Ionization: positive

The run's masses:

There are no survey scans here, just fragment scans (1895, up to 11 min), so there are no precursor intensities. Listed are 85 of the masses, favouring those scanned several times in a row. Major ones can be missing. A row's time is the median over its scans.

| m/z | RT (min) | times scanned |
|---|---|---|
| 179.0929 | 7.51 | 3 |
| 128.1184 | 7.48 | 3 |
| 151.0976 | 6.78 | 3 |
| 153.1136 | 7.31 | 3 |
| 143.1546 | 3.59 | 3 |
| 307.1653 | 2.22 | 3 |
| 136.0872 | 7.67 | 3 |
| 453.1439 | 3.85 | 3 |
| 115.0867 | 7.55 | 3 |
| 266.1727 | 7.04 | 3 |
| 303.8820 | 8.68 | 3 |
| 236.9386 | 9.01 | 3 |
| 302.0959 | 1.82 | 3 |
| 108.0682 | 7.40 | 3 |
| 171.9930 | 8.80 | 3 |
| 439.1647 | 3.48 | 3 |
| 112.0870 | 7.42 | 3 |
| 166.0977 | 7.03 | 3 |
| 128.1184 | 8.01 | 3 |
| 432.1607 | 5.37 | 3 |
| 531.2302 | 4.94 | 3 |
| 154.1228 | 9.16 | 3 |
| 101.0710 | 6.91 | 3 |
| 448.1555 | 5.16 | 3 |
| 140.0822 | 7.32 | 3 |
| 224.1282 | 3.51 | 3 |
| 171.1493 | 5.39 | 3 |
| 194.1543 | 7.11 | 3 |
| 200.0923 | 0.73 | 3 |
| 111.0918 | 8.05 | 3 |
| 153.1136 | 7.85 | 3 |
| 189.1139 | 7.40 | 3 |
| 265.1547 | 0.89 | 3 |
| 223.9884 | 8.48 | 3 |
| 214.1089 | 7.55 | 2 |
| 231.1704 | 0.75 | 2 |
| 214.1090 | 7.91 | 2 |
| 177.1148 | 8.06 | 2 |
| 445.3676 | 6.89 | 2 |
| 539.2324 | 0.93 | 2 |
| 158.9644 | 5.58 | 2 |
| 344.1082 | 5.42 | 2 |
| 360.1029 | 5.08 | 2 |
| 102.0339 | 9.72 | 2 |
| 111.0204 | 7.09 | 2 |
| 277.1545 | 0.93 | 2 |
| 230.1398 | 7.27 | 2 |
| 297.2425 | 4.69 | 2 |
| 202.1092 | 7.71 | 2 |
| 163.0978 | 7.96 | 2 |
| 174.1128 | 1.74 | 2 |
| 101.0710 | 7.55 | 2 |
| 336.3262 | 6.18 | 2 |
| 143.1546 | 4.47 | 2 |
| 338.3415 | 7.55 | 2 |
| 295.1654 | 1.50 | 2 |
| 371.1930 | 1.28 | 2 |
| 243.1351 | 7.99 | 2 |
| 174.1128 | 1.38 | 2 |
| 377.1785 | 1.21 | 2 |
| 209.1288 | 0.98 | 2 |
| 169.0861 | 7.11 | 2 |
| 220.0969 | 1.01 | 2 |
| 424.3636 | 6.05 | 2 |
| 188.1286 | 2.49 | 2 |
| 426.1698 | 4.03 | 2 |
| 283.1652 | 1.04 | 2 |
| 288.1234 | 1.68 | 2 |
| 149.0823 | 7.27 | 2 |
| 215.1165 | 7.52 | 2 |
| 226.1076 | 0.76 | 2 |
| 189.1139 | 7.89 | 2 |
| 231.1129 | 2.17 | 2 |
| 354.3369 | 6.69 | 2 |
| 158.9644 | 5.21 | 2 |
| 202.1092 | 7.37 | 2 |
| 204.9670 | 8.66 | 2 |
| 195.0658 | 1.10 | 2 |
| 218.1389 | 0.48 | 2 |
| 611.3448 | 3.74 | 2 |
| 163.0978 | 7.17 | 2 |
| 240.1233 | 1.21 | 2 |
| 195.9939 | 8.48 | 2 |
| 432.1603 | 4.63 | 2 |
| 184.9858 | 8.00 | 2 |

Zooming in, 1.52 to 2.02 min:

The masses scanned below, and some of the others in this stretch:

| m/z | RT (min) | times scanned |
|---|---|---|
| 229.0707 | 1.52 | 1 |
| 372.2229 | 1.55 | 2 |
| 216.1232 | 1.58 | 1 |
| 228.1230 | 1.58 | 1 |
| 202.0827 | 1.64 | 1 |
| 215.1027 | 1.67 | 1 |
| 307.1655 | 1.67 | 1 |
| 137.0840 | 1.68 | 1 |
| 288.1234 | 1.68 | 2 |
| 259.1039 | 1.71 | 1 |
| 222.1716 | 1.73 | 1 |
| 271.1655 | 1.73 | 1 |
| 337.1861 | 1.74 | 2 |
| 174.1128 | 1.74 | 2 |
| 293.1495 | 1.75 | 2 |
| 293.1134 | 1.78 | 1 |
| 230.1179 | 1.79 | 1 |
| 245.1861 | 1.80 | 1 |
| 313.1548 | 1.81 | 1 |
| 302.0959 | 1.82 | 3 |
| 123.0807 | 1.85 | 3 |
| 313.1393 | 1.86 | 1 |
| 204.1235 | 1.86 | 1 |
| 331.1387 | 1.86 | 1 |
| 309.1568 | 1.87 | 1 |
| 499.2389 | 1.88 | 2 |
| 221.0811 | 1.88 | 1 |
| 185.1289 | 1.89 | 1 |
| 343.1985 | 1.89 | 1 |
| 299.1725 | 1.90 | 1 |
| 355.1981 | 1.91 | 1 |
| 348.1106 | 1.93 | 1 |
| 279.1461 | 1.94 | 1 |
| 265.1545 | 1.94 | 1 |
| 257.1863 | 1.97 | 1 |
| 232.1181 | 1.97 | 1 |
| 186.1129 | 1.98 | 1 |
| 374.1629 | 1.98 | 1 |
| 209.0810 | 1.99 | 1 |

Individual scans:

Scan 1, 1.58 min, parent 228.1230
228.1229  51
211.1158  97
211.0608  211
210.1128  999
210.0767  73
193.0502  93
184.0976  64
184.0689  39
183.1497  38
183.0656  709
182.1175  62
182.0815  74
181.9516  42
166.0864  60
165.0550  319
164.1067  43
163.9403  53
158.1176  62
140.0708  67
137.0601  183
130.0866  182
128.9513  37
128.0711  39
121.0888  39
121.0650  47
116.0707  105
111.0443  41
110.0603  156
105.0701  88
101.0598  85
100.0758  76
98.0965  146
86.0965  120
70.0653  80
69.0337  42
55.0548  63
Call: C11H18NO4+; most likely C11H17NO4 as [M+H]+. No structure assigned.
Peaks:
- 55.0548 = C4H7+
- 69.0337 = C4H5O+
- 70.0653 = C4H8N+
- 86.0965 = C5H12N+
- 98.0965 = C6H12N+
- 100.0758 = C5H10NO+
- 101.0598 = C5H9O2+
- 105.0701 = C8H9+
- 110.0603 = C6H8NO+
- 111.0443 = C6H7O2+
- 116.0707 = C5H10NO2+
- 121.0650 = C8H9O+
- 130.0866 = C6H12NO2+ (C5H6O2 lost)
- 137.0601 = C8H9O2+ (C3H9NO2 lost)
- 140.0708 = C7H10NO2+ (C4H8O2 lost)
- 158.1176 = C8H16NO2+ (C3H2O2 lost)
- 164.1067 = C10H14NO+ (CH2O2 + H2O lost)
- 165.0550 = C9H9O3+
- 166.0864 = C9H12NO2+ (C2H6O2 lost)
- 182.0815 = C9H12NO3+ (C2H6O lost)
- 182.1175 = C10H16NO2+ (CH2O2 lost)
- 183.0656 = C9H11O4+ (C2H7N lost)
- 184.0976 = C9H14NO3+ (C2H4O lost)
- 210.1128 = C11H16NO3+ (H2O lost)
- 228.1229 = precursor

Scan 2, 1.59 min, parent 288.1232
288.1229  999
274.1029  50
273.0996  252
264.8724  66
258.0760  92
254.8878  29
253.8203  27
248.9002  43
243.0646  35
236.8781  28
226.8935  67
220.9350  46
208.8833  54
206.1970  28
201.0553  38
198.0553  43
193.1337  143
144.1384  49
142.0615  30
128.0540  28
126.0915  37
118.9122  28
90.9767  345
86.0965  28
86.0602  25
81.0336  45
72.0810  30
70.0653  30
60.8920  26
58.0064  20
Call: Tentative composition C16H18NO4+. A better scan would help confirm this.

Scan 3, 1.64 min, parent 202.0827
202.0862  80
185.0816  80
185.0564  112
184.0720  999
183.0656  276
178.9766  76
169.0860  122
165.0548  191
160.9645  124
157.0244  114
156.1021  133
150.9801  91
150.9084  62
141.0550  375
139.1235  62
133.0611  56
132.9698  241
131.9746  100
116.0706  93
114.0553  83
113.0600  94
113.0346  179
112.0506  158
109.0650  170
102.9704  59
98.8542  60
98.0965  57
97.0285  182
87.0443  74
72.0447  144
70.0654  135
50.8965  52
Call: Losses from the precursor: NH3 to 185.0564, H2O to 184.0720, C2H7N to 157.0244. Fragments with one fitting formula: 141.0550 C7H9O3+, 116.0706 C5H10NO2+, 114.0553 C5H8NO2+, 113.0600 C6H9O2+, 113.0346 C4H5N2O2+, 112.0506 C4H6N3O+, 109.0650 C7H9O+, 98.0965 C6H12N+, 97.0285 C5H5O2+, 87.0443 C4H7O2+, 72.0447 C3H6NO+, 70.0654 C4H8N+.

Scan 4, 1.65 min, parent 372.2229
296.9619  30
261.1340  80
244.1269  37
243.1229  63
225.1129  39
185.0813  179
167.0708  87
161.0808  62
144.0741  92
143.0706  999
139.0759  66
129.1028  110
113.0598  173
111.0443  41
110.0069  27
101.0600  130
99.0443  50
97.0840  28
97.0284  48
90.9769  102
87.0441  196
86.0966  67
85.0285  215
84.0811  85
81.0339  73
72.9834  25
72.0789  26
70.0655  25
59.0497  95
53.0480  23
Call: Tentative composition C15H34NO9+.
Peaks:
- 59.0497 = C3H7O+
- 81.0339 = C5H5O+
- 85.0285 = C4H5O2+
- 87.0441 = C4H7O2+
- 97.0284 = C5H5O2+
- 99.0443 = C5H7O2+
- 101.0600 = C5H9O2+
- 111.0443 = C6H7O2+
- 113.0598 = C6H9O2+
- 139.0759 = C8H11O2+
- 143.0706 = C7H11O3+
- 161.0808 = C7H13O4+
- 167.0708 = C9H11O3+
- 185.0813 = C9H13O4+
- 243.1229 = C12H19O5+
- 261.1340 = C12H21O6+
Possible structures for C15H30O9 [M+NH4]+ (probability):
- CC(O)COCC1OC(O)C(OCC(C)O)C(OCC(C)O)C1O, p=0.14
- something else, p=0.86

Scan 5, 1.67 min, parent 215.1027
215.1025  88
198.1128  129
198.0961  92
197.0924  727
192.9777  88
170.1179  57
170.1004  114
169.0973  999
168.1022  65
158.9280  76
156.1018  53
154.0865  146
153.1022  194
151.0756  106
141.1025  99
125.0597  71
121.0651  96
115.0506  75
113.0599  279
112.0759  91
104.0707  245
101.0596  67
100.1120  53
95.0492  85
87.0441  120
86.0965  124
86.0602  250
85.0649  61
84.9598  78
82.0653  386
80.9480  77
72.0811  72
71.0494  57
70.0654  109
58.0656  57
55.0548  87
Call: C9H15N2O4+; most likely C9H14N2O4 as [M+H]+. No structure assigned.
Peaks:
- 55.0548 = C4H7+
- 58.0656 = C3H8N+
- 70.0654 = C4H8N+
- 71.0494 = C4H7O+
- 72.0811 = C4H10N+
- 82.0653 = C5H8N+
- 85.0649 = C5H9O+
- 86.0602 = C4H8NO+
- 86.0965 = C5H12N+
- 87.0441 = C4H7O2+
- 95.0492 = C6H7O+
- 100.1120 = C6H14N+
- 101.0596 = C5H9O2+
- 104.0707 = C4H10NO2+
- 112.0759 = C6H10NO+
- 113.0599 = C6H9O2+
- 115.0506 = C4H7N2O2+
- 121.0651 = C8H9O+ (CH6N2O3 lost)
- 125.0597 = C7H9O2+ (C2H6N2O2 lost)
- 141.1025 = C7H13N2O+ (C2H2O3 lost)
- 153.1022 = C8H13N2O+ (CH2O3 lost)
- 154.0865 = C8H12NO2+ (CH3NO2 lost)
- 156.1018 = C8H14NO2+ (CHNO2 lost)
- 169.0973 = C8H13N2O2+ (CH2O2 lost)
- 197.0924 = C9H13N2O3+ (H2O lost)
- 215.1025 = precursor

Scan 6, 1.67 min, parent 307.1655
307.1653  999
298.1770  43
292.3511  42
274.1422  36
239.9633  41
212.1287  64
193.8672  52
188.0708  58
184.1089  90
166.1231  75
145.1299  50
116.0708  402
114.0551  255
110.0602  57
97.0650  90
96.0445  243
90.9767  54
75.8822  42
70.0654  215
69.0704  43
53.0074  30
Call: The ion is C16H23N2O4+.
Peaks:
- 69.0704 = C5H9+
- 70.0654 = C4H8N+
- 96.0445 = C5H6NO+
- 97.0650 = C6H9O+
- 110.0602 = C6H8NO+
- 114.0551 = C5H8NO2+
- 116.0708 = C5H10NO2+
- 166.1231 = C10H16NO+
- 188.0708 = C11H10NO2+
- 212.1287 = C11H18NO3+ (C5H5NO lost)
- 307.1653 = precursor

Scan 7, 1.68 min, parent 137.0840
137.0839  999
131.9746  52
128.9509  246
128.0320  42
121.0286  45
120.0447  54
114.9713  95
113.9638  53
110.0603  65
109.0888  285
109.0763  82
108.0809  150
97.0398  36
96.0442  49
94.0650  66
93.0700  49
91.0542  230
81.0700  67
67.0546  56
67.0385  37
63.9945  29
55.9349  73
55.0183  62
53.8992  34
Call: Losses from the precursor: CO to 109.0888. Fragments with one fitting formula: 110.0603 C6H8NO+, 109.0763 C6H9N2+, 108.0809 C7H10N+, 96.0442 C5H6NO+, 94.0650 C6H8N+, 93.0700 C7H9+, 91.0542 C7H7+, 81.0700 C6H9+, 67.0546 C5H7+.

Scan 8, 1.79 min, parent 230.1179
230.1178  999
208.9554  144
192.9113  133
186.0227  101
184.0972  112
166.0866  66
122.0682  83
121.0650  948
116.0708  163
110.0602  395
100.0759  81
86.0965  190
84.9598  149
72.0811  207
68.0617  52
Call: C14H16NO2+; most likely C14H15NO2 as [M+H]+. No structure assigned.
Peaks:
- 72.0811 = C4H10N+
- 100.0759 = C5H10NO+
- 110.0602 = C6H8NO+
- 116.0708 = C5H10NO2+
- 121.0650 = C8H9O+
- 166.0866 = C9H12NO2+ (C5H4 lost)
- 230.1178 = precursor
Possible structures for C14H15NO2 [M+H]+ (probability):
- Oc1ccc(CCNc2ccc(O)cc2)cc1 (in silico), p=0.09
- 4-[1-(4-hydroxyanilino)ethyl]phenol, CC(Nc1ccc(O)cc1)c1ccc(O)cc1, p=0.08
- something else, p=0.83

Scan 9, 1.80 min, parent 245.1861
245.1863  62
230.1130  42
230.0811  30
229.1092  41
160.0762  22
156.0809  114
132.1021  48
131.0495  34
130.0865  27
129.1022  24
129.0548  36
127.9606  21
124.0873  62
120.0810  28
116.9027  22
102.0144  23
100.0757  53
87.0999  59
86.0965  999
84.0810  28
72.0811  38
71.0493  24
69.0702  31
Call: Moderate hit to Leucylleucine, CC(C)CC(N)C(=O)NC(CC(C)C)C(=O)O; C12H24N2O3 as [M+H]+. The formula is firmer than the structure. Could also be H-Leu-Ile-OH (CCC(C)C(NC(=O)C(N)CC(C)C)C(=O)O). Belongs to Carboxylic acids and derivatives.
Peaks:
- 72.0811 = C4H10N+
- 84.0810 = C5H10N+
- 86.0965 = C5H12N+
- 120.0810 = C8H10N+
- 129.1022 = C6H13N2O+
- 132.1021 = C6H14NO2+
- 245.1863 = precursor

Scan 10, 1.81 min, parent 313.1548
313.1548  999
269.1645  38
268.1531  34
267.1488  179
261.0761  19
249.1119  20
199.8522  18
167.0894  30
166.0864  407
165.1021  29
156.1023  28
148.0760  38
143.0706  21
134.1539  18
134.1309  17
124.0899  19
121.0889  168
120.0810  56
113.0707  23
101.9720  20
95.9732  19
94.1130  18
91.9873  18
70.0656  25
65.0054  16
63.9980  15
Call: C18H21N2O3+; most likely C18H20N2O3 as [M+H]+. No structure assigned. Likely class: Carboxylic acids and derivatives.
Peaks:
- 70.0656 = C4H8N+
- 113.0707 = C5H9N2O+
- 120.0810 = C8H10N+
- 121.0889 = C8H11N+•
- 143.0706 = C7H11O3+
- 148.0760 = C9H10NO+
- 156.1023 = C8H14NO2+
- 165.1021 = C9H13N2O+
- 166.0864 = C9H12NO2+
- 267.1488 = C17H19N2O+ (CH2O2 lost)
- 269.1645 = C17H21N2O+ (CO2 lost)
- 313.1548 = precursor
Possible structures for C18H20N2O3 [M+H]+ (probability):
- Phe-Phe, NC(Cc1ccccc1)C(=O)NC(Cc1ccccc1)C(=O)O, p=0.14
- something else, p=0.86

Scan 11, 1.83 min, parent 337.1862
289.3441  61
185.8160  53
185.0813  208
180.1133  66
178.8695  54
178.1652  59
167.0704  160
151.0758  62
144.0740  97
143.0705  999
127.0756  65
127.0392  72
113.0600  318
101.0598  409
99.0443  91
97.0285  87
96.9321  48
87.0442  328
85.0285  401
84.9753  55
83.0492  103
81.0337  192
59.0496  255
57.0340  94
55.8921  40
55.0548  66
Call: Ranked ion formulas (unconfirmed): C15H29O8+, score 0.81. If right, neutral C15H28O8, [M+H]+. Under C15H29O8+: fragments: 185.0813 C9H13O4+, 167.0704 C9H11O3+, 151.0758 C9H11O2+, 143.0705 C7H11O3+, 127.0756 C7H11O2+, 127.0392 C6H7O3+, 113.0600 C6H9O2+, 101.0598 C5H9O2+, 99.0443 C5H7O2+, 97.0285 C5H5O2+, 87.0442 C4H7O2+, 85.0285 C4H5O2+, 83.0492 C5H7O+, 81.0337 C5H5O+, 59.0496 C3H7O+, 57.0340 C3H5O+, 55.0548 C4H7+.

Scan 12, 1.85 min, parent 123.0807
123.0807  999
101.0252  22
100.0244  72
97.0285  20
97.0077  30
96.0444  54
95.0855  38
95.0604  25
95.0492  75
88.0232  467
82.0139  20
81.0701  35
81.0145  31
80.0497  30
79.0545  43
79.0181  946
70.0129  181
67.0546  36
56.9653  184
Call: C8H11O+; most likely C8H10O as [M+H]+. No structure assigned.
Peaks:
- 79.0181 = C5H3O+ (C3H8 lost)
- 79.0545 = C6H7+ (C2H4O lost)
- 95.0492 = C6H7O+ (C2H4 lost)
- 95.0855 = C7H11+ (CO lost)
- 123.0807 = precursor

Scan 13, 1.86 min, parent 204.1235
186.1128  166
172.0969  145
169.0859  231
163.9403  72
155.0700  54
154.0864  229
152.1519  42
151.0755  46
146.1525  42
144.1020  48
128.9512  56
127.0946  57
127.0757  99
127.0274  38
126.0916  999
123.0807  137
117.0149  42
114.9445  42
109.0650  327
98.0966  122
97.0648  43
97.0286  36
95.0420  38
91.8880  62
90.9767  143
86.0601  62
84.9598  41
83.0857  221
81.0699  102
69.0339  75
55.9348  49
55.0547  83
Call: The ion is C9H18NO4+.
Peaks:
- 55.0547 = C4H7+
- 69.0339 = C4H5O+
- 81.0699 = C6H9+
- 83.0857 = C6H11+
- 86.0601 = C4H8NO+
- 97.0648 = C6H9O+
- 98.0966 = C6H12N+
- 109.0650 = C7H9O+
- 123.0807 = C8H11O+
- 126.0916 = C7H12NO+ (C2H6O3 lost)
- 127.0757 = C7H11O2+ (C2H7NO2 lost)
- 144.1020 = C7H14NO2+ (C2H4O2 lost)
- 151.0755 = C9H11O2+ (2 H2O + NH3 lost)
- 154.0864 = C8H12NO2+
- 155.0700 = C8H11O3+
- 169.0859 = C9H13O3+ (H2O + NH3 lost)
- 172.0969 = C8H14NO3+ (CH4O lost)
- 186.1128 = C9H16NO3+ (H2O lost)

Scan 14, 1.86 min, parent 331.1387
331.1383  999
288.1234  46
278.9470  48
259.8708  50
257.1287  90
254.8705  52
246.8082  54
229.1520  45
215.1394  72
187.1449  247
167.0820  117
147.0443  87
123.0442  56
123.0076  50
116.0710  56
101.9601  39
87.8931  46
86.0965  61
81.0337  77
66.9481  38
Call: Fragments with one fitting formula: 167.0820 C8H11N2O2+, 123.0442 C7H7O2+, 116.0710 C5H10NO2+, 86.0965 C5H12N+, 81.0337 C5H5O+.

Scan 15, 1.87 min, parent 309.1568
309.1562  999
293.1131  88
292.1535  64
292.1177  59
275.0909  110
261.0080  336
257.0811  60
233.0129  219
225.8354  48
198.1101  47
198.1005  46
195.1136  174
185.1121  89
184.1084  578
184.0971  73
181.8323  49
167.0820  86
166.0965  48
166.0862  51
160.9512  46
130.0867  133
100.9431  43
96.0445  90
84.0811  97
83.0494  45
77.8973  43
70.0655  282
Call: Tentative composition C14H21N4O4+. A better scan would help confirm this.
Peaks:
- 70.0655 = C4H8N+
- 83.0494 = C5H7O+
- 84.0811 = C5H10N+
- 96.0445 = C5H6NO+
- 130.0867 = C6H12NO2+
- 166.0862 = C9H12NO2+
- 167.0820 = C8H11N2O2+
- 184.0971 = C9H14NO3+
- 184.1084 = C8H14N3O2+
- 195.1136 = C10H15N2O2+
- 292.1535 = C14H20N4O3+•
- 309.1562 = precursor
Possible structures for C14H20N4O4 [M+H]+ (probability):
- O=C1NCC(=O)N2CCCC2C(=O)NCC(=O)N2CCCC12, p=0.16
- O=C1CNC(=O)C2CCCN2C(=O)C2CCCN2C(=O)CN1 (in silico), p=0.05
- something else, p=0.79

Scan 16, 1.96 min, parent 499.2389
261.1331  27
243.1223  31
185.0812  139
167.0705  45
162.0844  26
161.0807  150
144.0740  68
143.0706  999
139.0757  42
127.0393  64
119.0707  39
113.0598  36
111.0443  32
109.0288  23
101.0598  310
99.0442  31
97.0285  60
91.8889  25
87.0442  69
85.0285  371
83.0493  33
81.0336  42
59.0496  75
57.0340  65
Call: The ion is C21H39O13+.
Peaks:
- 57.0340 = C3H5O+
- 59.0496 = C3H7O+
- 81.0336 = C5H5O+
- 85.0285 = C4H5O2+
- 87.0442 = C4H7O2+
- 97.0285 = C5H5O2+
- 101.0598 = C5H9O2+
- 127.0393 = C6H7O3+
- 139.0757 = C8H11O2+
- 143.0706 = C7H11O3+
- 161.0807 = C7H13O4+
- 167.0705 = C9H11O3+
- 185.0812 = C9H13O4+

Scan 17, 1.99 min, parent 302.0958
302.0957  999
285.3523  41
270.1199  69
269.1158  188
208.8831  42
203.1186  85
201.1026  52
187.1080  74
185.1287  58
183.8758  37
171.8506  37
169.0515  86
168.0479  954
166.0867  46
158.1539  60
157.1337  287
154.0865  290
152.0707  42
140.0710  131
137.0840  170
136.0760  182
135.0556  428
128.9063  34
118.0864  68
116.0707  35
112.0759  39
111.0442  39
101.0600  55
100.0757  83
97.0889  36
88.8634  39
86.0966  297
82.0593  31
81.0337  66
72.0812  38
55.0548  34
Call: [M+H]+ of C15H15N3O2S; best candidate, uncertain: Cc1c[nH]c(CSc2nc3ccc(O)cc3[nH]2)c(C)c1=O. Likely class: Benzimidazoles.
Peaks:
- 81.0337 = C5H5O+
- 100.0757 = C5H10NO+
- 101.0600 = C5H9O2+
- 111.0442 = C6H7O2+
- 112.0759 = C6H10NO+
- 135.0556 = C7H7N2O+
- 136.0760 = C8H10NO+
- 137.0840 = C8H11NO+•
- 140.0710 = C7H10NO2+
- 152.0707 = C8H10NO2+
- 154.0865 = C8H12NO2+
- 166.0867 = C9H12NO2+
- 168.0479 = C8H10NOS+
- 201.1026 = C12H13N2O+
- 203.1186 = C12H15N2O+ (C3HNOS lost)
- 269.1158 = C15H15N3O2+•
- 302.0957 = precursor
Possible structures for C15H15N3O2S [M+H]+ (probability):
- Cc1c[nH]c(CSc2nc3ccc(O)cc3[nH]2)c(C)c1=O, p=0.52
- COc1ccnc(CSc2nc3c(O)cccc3[nH]2)c1C (in silico), p=0.04
- something else, p=0.44

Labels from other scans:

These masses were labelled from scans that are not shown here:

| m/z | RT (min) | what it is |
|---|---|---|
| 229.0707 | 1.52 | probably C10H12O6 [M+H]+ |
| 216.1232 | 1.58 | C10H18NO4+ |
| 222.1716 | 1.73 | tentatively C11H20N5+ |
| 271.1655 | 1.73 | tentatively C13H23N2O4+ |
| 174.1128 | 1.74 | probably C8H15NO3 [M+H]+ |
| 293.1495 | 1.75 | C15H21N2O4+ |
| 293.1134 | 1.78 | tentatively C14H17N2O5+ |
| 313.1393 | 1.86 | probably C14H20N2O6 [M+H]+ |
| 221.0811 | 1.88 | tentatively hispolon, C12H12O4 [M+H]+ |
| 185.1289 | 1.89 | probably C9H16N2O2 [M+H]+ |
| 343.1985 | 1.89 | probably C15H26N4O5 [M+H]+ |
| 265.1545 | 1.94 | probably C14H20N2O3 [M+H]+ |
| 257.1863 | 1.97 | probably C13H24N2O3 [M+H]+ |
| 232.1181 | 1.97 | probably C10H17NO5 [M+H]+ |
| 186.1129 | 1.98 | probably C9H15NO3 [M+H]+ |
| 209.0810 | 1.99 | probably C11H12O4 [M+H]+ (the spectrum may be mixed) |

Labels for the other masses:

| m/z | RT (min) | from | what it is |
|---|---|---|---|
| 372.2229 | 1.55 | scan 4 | tentatively C15H34NO9+ |
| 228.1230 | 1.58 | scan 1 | probably C11H17NO4 [M+H]+ |
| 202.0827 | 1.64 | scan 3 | not assigned |
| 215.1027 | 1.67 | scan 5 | probably C9H14N2O4 [M+H]+ |
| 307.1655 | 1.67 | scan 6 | C16H23N2O4+ |
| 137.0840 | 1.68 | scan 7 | not assigned |
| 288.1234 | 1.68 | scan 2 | tentatively C16H18NO4+ |
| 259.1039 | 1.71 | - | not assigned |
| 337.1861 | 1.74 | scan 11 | not assigned |
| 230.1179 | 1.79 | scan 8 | probably C14H15NO2 [M+H]+ |
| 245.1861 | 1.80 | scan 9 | tentatively Leucylleucine or an isomer, C12H24N2O3 [M+H]+ |
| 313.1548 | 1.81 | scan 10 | probably C18H20N2O3 [M+H]+ |
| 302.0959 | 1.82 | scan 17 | tentatively Cc1c[nH]c(CSc2nc3ccc(O)cc3[nH]2)c(C)c1=O, C15H15N3O2S [M+H]+ |
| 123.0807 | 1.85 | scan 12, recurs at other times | probably C8H10O [M+H]+ (perhaps background, or a peak's tail) |
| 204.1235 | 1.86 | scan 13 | C9H18NO4+ |
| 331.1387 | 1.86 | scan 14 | not assigned |
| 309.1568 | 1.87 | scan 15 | tentatively C14H21N4O4+ |
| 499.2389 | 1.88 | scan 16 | C21H39O13+ |
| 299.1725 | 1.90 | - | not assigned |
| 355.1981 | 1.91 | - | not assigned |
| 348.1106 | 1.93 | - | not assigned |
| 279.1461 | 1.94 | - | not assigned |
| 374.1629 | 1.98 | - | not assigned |